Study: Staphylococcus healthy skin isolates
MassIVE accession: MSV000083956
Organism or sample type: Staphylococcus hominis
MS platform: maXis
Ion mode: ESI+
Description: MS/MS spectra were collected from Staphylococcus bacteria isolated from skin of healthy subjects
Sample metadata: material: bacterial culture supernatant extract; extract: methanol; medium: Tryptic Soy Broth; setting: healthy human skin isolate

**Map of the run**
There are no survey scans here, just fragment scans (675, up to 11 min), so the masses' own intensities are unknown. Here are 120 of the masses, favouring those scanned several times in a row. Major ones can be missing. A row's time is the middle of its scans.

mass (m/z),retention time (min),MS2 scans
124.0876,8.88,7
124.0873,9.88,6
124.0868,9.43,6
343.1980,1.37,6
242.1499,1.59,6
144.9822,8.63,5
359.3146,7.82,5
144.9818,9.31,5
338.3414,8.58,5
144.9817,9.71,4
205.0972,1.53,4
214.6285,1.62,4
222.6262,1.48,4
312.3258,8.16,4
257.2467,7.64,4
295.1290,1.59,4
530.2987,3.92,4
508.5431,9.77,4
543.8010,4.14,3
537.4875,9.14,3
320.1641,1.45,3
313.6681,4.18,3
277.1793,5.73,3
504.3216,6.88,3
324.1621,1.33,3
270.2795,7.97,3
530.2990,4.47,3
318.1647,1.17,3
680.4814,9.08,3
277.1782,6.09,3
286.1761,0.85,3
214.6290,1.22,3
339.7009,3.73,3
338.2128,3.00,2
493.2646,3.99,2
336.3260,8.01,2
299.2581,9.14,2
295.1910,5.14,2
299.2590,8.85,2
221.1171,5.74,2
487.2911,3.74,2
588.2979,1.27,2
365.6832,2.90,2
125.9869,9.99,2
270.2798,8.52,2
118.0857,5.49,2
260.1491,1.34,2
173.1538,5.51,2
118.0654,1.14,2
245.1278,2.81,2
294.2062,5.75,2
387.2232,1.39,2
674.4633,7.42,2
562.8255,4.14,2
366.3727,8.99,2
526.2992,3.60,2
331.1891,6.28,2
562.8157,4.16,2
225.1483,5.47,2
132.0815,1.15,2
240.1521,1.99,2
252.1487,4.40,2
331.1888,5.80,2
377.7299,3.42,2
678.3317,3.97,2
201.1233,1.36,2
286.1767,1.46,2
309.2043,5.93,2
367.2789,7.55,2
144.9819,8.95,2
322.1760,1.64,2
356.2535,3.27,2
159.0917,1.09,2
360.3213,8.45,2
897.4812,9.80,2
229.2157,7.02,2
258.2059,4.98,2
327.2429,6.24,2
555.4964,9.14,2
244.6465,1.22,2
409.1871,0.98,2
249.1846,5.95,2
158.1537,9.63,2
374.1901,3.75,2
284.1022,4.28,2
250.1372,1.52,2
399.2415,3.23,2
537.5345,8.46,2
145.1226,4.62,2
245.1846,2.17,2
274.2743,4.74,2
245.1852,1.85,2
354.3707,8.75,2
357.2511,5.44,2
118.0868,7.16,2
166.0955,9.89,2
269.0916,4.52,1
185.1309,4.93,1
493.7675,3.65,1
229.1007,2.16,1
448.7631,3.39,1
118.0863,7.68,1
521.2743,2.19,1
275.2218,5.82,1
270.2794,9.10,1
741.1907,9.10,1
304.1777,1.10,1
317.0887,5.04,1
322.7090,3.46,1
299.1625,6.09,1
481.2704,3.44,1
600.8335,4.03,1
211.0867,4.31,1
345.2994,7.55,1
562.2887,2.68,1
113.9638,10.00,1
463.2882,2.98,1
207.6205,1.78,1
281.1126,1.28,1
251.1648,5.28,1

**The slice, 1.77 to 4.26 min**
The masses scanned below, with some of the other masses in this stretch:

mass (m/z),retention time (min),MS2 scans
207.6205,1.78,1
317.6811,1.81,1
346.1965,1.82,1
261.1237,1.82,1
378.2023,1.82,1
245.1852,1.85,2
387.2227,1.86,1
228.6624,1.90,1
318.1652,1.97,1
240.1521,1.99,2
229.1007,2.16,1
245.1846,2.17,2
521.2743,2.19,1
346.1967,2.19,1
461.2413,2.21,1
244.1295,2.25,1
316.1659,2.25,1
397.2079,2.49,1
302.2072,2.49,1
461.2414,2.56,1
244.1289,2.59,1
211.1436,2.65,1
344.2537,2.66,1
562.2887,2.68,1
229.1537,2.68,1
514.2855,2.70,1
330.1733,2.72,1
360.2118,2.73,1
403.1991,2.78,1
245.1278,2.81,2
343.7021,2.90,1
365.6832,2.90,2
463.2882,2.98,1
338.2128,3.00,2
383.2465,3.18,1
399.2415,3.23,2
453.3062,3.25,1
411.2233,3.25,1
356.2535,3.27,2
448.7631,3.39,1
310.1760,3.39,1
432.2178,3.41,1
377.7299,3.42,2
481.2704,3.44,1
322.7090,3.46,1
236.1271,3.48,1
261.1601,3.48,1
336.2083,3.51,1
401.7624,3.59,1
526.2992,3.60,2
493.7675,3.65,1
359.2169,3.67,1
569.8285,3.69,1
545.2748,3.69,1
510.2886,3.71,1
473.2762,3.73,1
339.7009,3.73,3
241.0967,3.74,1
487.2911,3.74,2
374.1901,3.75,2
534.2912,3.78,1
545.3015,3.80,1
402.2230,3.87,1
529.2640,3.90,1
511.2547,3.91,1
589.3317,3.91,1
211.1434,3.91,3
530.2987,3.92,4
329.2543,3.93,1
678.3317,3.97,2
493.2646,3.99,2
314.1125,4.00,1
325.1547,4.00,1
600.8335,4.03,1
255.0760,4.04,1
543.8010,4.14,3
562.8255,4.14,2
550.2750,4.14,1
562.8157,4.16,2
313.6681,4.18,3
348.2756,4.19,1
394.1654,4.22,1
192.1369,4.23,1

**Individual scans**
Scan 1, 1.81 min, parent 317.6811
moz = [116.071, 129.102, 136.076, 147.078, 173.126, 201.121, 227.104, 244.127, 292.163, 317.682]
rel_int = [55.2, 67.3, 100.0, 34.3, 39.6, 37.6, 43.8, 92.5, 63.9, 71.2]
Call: By mass alone: 116.071 C5H10NO2+.

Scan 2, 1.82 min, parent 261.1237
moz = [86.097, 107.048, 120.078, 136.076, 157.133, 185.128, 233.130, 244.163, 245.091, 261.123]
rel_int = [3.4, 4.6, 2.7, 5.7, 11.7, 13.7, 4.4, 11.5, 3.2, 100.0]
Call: The ion is C14H17N2O3+.

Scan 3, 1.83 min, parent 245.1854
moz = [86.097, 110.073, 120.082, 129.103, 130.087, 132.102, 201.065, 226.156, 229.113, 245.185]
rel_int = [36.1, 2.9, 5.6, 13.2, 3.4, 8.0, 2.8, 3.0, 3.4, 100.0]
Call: Likely formula C12H24N2O3 ([M+H]+, ion C12H25N2O3+). Confidence 0.81.
Peak assignments: 86.097: C5H12N+; 120.082: C8H10N+; 129.103: C6H13N2O+; 130.087: C6H12NO2+; 132.102: C6H14NO2+; 245.185: precursor

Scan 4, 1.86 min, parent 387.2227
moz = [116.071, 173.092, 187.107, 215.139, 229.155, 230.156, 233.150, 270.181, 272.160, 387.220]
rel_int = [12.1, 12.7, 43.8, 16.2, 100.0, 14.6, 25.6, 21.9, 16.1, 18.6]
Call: Likely formula C17H30N4O6 ([M+H]+, ion C17H31N4O6+). Confidence 0.84.
Peak assignments: 116.071: C5H10NO2+; 173.092: C7H13N2O3+; 187.107: C8H15N2O3+; 215.139: C10H19N2O3+; 229.155: C11H21N2O3+; 233.150: C10H21N2O4+; 270.181: C13H24N3O3+; 272.160: C12H22N3O4+; 387.220: precursor

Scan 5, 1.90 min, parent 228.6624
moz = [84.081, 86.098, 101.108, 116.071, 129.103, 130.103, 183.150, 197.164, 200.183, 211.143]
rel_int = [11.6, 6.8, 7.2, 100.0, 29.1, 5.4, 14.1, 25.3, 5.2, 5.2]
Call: Unknown.

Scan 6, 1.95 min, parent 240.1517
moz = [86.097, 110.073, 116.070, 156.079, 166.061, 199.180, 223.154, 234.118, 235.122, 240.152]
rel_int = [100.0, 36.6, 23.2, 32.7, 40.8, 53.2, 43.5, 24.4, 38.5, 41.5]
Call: By mass alone: 86.097 C5H12N+.

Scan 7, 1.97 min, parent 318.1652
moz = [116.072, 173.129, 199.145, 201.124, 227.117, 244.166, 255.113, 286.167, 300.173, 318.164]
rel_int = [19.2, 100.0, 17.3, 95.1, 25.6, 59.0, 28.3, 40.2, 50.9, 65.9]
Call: Likely formula C13H23N3O6 ([M+H]+, ion C13H24N3O6+). Confidence 0.87.
Peak assignments: 116.072: C5H10NO2+; 173.129: C8H17N2O2+; 199.145: C10H19N2O2+; 201.124: C9H17N2O3+; 244.166: C11H22N3O3+ (loss of C2H2O3); 318.164: precursor

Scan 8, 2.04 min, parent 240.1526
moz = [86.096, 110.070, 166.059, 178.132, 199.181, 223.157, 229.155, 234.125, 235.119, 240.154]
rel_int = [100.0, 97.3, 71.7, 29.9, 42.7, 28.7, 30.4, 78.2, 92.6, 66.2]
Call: By mass alone: 86.096 C5H12N+.

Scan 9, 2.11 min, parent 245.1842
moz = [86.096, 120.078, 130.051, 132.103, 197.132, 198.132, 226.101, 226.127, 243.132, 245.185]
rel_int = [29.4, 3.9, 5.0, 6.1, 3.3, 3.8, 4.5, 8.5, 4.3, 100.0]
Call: Ion formula probably C12H25N2O3+. Confidence 0.81.
Ranked candidates for C12H24N2O3 [M+H]+: 0.07 Leucylleucine, CC(C)CC(N)C(=O)NC(CC(C)C)C(=O)O; 0.05 H-Leu-Ile-OH, CCC(C)C(NC(=O)C(N)CC(C)C)C(=O)O; 0.88 not listed
Peak assignments: 86.096: C5H12N+; 130.051: C5H8NO3+; 132.103: C6H14NO2+; 245.185: precursor

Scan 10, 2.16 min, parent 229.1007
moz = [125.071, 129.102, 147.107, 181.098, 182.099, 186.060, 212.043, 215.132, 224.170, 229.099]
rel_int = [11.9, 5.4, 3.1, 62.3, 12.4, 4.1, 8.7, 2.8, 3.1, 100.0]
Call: Ion formula probably C10H17N2O2S+. Confidence 0.68.
Ranked candidates for C10H16N2O2S [M+H]+: 0.30 cyclo(methionylpropyl), CSCCC1NC(=O)C2CCCN2C1=O; 0.70 not listed
Peak assignments: 125.071: C6H9N2O+; 129.102: C6H13N2O+ (loss of C4H4OS); 181.098: C9H13N2O2+ (loss of CH4S); 186.060: C8H12NO2S+ (loss of C2H5N); 229.099: precursor

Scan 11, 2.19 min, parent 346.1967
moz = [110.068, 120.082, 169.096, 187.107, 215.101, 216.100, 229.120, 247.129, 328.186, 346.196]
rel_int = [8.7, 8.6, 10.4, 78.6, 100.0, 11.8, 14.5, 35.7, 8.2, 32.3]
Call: Likely formula C15H27N3O6 ([M+H]+, ion C15H28N3O6+). Confidence 0.77.
Peak assignments: 120.082: C8H10N+; 169.096: C8H13N2O2+; 187.107: C8H15N2O3+; 215.101: C9H15N2O4+; 229.120: C10H17N2O4+; 247.129: C10H19N2O5+ (loss of C5H9NO); 328.186: C15H26N3O5+ (loss of H2O); 346.196: precursor

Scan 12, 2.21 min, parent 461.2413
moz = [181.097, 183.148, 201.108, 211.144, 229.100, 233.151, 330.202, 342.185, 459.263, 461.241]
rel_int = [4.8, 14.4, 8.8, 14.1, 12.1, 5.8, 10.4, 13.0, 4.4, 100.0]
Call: Likely formula C20H36N4O6S ([M+H]+, ion C20H37N4O6S+). Confidence 0.90.
Ranked candidates for C20H36N4O6S [M+H]+: 0.15 CSCCC(N)C(=O)N1CCCC1C(=O)NC(CC(C)C)C(=O)NC(C(=O)O)C(C)O (in silico); 0.06 CCC(C)C(NC(=O)C1CCCN1C(=O)C(N)CCSC)C(=O)NC(C(=O)O)C(C)O (in silico); 0.79 not listed
Peak assignments: 181.097: C9H13N2O2+; 183.148: C10H19N2O+; 211.144: C11H19N2O2+; 342.185: C16H28N3O3S+; 461.241: precursor

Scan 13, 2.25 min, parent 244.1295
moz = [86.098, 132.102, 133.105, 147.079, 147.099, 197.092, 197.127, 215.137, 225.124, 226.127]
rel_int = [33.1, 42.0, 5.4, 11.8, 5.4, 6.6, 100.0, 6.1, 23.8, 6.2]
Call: The ion is C10H18N3O4+.

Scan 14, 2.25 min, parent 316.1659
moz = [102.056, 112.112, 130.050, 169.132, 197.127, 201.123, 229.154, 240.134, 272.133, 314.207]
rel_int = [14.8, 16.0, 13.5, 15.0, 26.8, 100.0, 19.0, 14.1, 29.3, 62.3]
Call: By mass alone: 112.112 C7H14N+, 102.056 C4H8NO2+.

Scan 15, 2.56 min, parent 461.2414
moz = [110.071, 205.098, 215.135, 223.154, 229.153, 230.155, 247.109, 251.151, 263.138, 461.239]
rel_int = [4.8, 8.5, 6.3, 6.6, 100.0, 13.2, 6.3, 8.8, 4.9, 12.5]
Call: Likely formula C20H36N4O6S ([M+H]+, ion C20H37N4O6S+). Confidence 0.91. Likely class: Carboxylic acids and derivatives.
Ranked candidates for C20H36N4O6S [M+H]+: 0.13 CCC(C)C(NC(=O)C1CCCN1C(=O)C(CCSC)NC(=O)C(N)C(C)O)C(=O)O (in silico); 0.06 CSCCC(NC(=O)C(N)C(C)O)C(=O)N1CCCC1C(=O)NC(CC(C)C)C(=O)O (in silico); 0.81 not listed
Peak assignments: 110.071: C5H8N3+; 229.153: C11H21N2O3+; 263.138: C14H19N2O3+; 461.239: precursor

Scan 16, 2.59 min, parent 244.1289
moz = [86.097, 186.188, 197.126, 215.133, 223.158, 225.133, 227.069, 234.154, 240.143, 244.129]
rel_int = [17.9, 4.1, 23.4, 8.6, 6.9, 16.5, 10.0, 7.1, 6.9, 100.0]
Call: Ion formula probably C10H18N3O4+. A better scan would help confirm this.

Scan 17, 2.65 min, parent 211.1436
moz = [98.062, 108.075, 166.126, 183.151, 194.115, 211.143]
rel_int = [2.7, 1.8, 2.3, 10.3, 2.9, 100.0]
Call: Likely formula C11H18N2O2 ([M+H]+, ion C11H19N2O2+). Confidence 0.78.
Ranked candidates for C11H18N2O2 [M+H]+: 0.30 Cyclo(proline-leucine), CC(C)CC1NC(=O)C2CCCN2C1=O; 0.03 CC1CC(N)C(=O)N2C(C=O)CCC2C1; 0.67 not listed
Peak assignments: 183.151: C10H19N2O+ (loss of CO); 194.115: C11H16NO2+ (loss of NH3); 211.143: precursor

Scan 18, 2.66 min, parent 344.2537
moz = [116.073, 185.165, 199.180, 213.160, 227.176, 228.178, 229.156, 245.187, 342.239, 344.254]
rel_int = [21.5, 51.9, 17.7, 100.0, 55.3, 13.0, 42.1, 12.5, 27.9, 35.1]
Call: Likely formula C17H33N3O4 ([M+H]+, ion C17H34N3O4+). A better scan would help confirm this. Confidence 0.90.
Peak assignments: 185.165: C10H21N2O+; 199.180: C11H23N2O+; 213.160: C11H21N2O2+; 227.176: C12H23N2O2+; 245.187: C12H25N2O3+ (loss of C5H9NO); 344.254: precursor

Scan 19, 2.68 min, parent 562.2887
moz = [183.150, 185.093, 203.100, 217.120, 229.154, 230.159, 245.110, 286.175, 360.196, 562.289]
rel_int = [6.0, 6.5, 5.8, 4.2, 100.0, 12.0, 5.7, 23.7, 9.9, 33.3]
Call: Likely formula C24H43N5O8S ([M+H]+, ion C24H44N5O8S+). Confidence 0.84.
Peak assignments: 183.150: C10H19N2O+; 185.093: C8H13N2O3+; 229.154: C11H21N2O3+; 562.289: precursor

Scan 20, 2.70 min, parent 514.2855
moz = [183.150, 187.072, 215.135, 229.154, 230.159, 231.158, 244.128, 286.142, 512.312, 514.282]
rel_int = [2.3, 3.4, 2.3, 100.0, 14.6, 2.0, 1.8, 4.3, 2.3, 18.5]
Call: Likely formula C23H39N5O8 ([M+H]+, ion C23H40N5O8+). Confidence 0.93.
Peak assignments: 229.154: C11H21N2O3+; 286.142: C12H20N3O5+; 514.282: precursor

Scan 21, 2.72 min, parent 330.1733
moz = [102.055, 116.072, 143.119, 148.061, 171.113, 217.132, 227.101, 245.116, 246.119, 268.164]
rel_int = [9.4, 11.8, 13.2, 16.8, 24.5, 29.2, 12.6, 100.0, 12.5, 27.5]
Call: By mass alone: 116.072 C5H10NO2+, 102.055 C4H8NO2+.

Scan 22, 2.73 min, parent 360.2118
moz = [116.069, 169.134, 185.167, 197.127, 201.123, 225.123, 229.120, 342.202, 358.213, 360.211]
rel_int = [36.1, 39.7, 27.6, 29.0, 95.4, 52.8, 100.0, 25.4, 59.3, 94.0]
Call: Ion formula probably C16H30N3O6+. Confidence 0.88.
Peak assignments: 116.069: C5H10NO2+; 169.134: C9H17N2O+; 185.167: C10H21N2O+; 197.127: C10H17N2O2+; 201.123: C9H17N2O3+; 225.123: C11H17N2O3+; 342.202: C16H28N3O5+ (loss of H2O); 360.211: precursor

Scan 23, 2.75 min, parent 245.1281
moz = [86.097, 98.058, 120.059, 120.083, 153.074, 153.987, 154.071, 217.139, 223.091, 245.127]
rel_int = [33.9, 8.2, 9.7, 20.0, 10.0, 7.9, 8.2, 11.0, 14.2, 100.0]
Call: Ion formula probably C14H17N2O2+.

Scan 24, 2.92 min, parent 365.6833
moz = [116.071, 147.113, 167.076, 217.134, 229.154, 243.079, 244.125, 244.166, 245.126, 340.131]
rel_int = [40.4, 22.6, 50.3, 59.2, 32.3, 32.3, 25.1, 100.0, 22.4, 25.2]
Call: By mass alone: 116.071 C5H10NO2+.

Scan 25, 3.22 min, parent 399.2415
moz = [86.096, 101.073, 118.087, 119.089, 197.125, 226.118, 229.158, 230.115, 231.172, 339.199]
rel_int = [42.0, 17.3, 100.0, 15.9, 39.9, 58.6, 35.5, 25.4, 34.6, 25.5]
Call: By mass alone: 118.087 C5H12NO2+, 101.073 C4H9N2O+, 86.096 C5H12N+.

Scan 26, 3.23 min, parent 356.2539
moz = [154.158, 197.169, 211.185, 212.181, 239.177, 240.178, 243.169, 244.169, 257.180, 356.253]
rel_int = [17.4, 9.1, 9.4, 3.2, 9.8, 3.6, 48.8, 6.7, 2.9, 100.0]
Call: Likely formula C18H33N3O4 ([M+H]+, ion C18H34N3O4+). Confidence 0.75. Likely class: Carboxylic acids and derivatives. A better scan would help confirm this.
Peak assignments: 154.158: C10H20N+; 239.177: C13H23N2O2+; 243.169: C12H23N2O3+; 244.169: C16H22NO+; 356.253: precursor

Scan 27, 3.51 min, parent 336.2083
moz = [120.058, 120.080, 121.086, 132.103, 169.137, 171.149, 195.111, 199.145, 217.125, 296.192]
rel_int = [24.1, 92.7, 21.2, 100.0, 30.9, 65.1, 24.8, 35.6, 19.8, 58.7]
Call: By mass alone: 132.103 C6H14NO2+.

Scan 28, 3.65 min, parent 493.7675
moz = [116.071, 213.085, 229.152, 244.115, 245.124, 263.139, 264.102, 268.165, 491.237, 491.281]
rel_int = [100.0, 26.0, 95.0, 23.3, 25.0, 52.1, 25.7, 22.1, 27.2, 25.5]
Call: By mass alone: 116.071 C5H10NO2+.

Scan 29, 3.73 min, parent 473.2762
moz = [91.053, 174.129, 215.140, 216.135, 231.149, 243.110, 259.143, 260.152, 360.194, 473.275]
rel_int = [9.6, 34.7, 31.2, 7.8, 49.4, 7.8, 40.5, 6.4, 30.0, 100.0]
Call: Ion formula probably C25H37N4O5+. Confidence 0.78.
Peak assignments: 91.053: C7H7+; 174.129: C12H16N+; 215.140: C10H19N2O3+; 216.135: C9H18N3O3+; 231.149: C14H19N2O+; 473.275: precursor

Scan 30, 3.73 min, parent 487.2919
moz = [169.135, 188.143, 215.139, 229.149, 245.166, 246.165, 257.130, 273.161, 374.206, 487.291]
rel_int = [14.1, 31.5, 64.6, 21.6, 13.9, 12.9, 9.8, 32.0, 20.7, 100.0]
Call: Ion formula probably C26H39N4O5+. Confidence 0.75.
Peak assignments: 169.135: C9H17N2O+; 188.143: C13H18N+; 215.139: C10H19N2O3+; 245.166: C15H21N2O+; 273.161: C16H21N2O2+; 374.206: C20H28N3O4+; 487.291: precursor

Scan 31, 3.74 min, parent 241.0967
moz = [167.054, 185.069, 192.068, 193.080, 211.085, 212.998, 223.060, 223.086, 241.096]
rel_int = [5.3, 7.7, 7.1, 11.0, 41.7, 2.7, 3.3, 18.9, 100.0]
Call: Likely formula C14H12N2O2 ([M+H]+, ion C14H13N2O2+). Confidence 0.97.
Ranked candidates for C14H12N2O2 [M+H]+: 0.21 3-hydroxy-1-(9H-pyrido[3,4-b]indol-1-yl)propan-1-one, O=C(CCO)c1nccc2c1[nH]c1ccccc12 (in silico); 0.79 not listed
Peak assignments: 185.069: C11H9N2O+ (loss of C3H4O); 211.085: C13H11N2O+ (loss of CH2O); 223.086: C14H11N2O+ (loss of H2O); 241.096: precursor

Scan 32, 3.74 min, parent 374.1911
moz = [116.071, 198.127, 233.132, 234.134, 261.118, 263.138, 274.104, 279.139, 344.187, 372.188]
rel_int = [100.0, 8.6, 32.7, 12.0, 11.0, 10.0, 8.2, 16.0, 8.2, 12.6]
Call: By mass alone: 116.071 C5H10NO2+.

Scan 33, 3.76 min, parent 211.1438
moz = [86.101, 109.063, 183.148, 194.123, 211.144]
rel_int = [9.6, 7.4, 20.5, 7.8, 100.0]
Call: Likely formula C11H18N2O2 ([M+H]+, ion C11H19N2O2+). Confidence 0.78.
Ranked candidates for C11H18N2O2 [M+H]+: 0.18 Cyclo(proline-leucine), CC(C)CC1NC(=O)C2CCCN2C1=O; 0.82 not listed
Peak assignments: 109.063: C7H9O+; 183.148: C10H19N2O+ (loss of CO); 211.144: precursor

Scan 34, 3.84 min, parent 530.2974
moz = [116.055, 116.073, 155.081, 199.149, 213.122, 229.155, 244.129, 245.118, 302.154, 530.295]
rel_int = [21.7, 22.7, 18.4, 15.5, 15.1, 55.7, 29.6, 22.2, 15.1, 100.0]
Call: No annotation.

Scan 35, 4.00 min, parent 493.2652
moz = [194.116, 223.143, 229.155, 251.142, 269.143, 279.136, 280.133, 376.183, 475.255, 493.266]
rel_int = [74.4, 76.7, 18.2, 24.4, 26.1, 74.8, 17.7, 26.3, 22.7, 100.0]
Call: Likely formula C24H36N4O7 ([M+H]+, ion C24H37N4O7+). A better scan would help confirm this. Confidence 0.80.
Peak assignments: 223.143: C12H19N2O2+; 229.155: C11H21N2O3+; 251.142: C18H19O+; 269.143: C8H21N4O6+; 279.136: C14H19N2O4+; 376.183: C19H26N3O5+; 475.255: C24H35N4O6+ (loss of H2O); 493.266: precursor

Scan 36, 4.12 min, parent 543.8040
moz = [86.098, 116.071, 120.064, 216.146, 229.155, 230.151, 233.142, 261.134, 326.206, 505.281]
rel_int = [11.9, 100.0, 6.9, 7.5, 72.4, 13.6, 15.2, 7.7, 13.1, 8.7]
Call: By mass alone: 120.064 C4H10NO3+, 116.071 C5H10NO2+, 86.098 C5H12N+.

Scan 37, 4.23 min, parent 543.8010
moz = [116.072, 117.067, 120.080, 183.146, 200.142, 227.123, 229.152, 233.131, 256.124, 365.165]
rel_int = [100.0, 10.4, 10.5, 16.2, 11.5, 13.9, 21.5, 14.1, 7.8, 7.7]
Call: By mass alone: 116.072 C5H10NO2+.

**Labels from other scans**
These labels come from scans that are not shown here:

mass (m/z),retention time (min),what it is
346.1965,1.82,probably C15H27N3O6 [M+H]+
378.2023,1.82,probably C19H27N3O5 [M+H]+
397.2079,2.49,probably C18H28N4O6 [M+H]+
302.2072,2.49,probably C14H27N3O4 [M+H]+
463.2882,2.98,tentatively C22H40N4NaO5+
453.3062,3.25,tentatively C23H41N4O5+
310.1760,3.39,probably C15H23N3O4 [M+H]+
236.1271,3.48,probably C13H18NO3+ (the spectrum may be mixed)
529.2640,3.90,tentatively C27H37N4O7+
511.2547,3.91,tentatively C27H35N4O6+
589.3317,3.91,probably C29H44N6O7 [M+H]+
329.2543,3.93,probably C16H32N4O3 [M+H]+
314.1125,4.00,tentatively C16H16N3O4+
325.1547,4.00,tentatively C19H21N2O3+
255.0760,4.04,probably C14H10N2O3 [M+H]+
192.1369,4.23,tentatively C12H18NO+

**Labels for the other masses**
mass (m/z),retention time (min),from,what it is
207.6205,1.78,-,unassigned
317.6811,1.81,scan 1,unassigned
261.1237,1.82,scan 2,probably C14H17N2O3+
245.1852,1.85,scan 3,probably C12H24N2O3 [M+H]+
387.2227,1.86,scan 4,probably C17H30N4O6 [M+H]+
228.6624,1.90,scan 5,unassigned
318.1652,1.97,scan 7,probably C13H23N3O6 [M+H]+
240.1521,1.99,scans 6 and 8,unassigned
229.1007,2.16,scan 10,tentatively C10H17N2O2S+
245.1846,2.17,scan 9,tentatively C12H25N2O3+
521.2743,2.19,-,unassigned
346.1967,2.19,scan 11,probably C15H27N3O6 [M+H]+
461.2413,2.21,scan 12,probably C20H36N4O6S [M+H]+
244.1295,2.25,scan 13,probably C10H18N3O4+
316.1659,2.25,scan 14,unassigned
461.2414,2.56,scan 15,probably C20H36N4O6S [M+H]+
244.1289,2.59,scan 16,tentatively C10H18N3O4+
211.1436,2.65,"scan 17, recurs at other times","probably C11H18N2O2 [M+H]+ (perhaps background, or a peak's tail)"
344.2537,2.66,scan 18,probably C17H33N3O4 [M+H]+
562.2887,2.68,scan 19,probably C24H43N5O8S [M+H]+
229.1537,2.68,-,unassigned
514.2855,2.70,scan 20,probably C23H39N5O8 [M+H]+
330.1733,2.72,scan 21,unassigned
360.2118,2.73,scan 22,tentatively C16H30N3O6+
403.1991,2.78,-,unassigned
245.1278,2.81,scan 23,tentatively C14H17N2O2+
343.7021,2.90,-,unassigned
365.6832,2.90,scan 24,unassigned
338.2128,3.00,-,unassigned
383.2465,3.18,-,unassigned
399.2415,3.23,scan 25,unassigned
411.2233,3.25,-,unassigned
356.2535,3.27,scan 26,probably C18H33N3O4 [M+H]+
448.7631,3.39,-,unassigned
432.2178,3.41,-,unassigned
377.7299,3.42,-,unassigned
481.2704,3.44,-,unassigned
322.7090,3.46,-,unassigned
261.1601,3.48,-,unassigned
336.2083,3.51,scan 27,unassigned
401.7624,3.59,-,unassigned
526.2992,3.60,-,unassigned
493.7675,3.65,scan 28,unassigned
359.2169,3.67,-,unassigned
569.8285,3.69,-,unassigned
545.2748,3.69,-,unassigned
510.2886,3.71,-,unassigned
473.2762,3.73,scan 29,tentatively C25H37N4O5+
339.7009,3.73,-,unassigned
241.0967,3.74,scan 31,probably C14H12N2O2 [M+H]+
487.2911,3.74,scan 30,tentatively C26H39N4O5+
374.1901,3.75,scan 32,unassigned
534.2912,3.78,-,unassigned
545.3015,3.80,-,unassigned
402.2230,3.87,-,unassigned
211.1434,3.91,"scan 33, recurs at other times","probably C11H18N2O2 [M+H]+ (perhaps background, or a peak's tail)"
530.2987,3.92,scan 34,unassigned
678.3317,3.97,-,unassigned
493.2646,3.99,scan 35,probably C24H36N4O7 [M+H]+
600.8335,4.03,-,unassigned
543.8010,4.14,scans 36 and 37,unassigned
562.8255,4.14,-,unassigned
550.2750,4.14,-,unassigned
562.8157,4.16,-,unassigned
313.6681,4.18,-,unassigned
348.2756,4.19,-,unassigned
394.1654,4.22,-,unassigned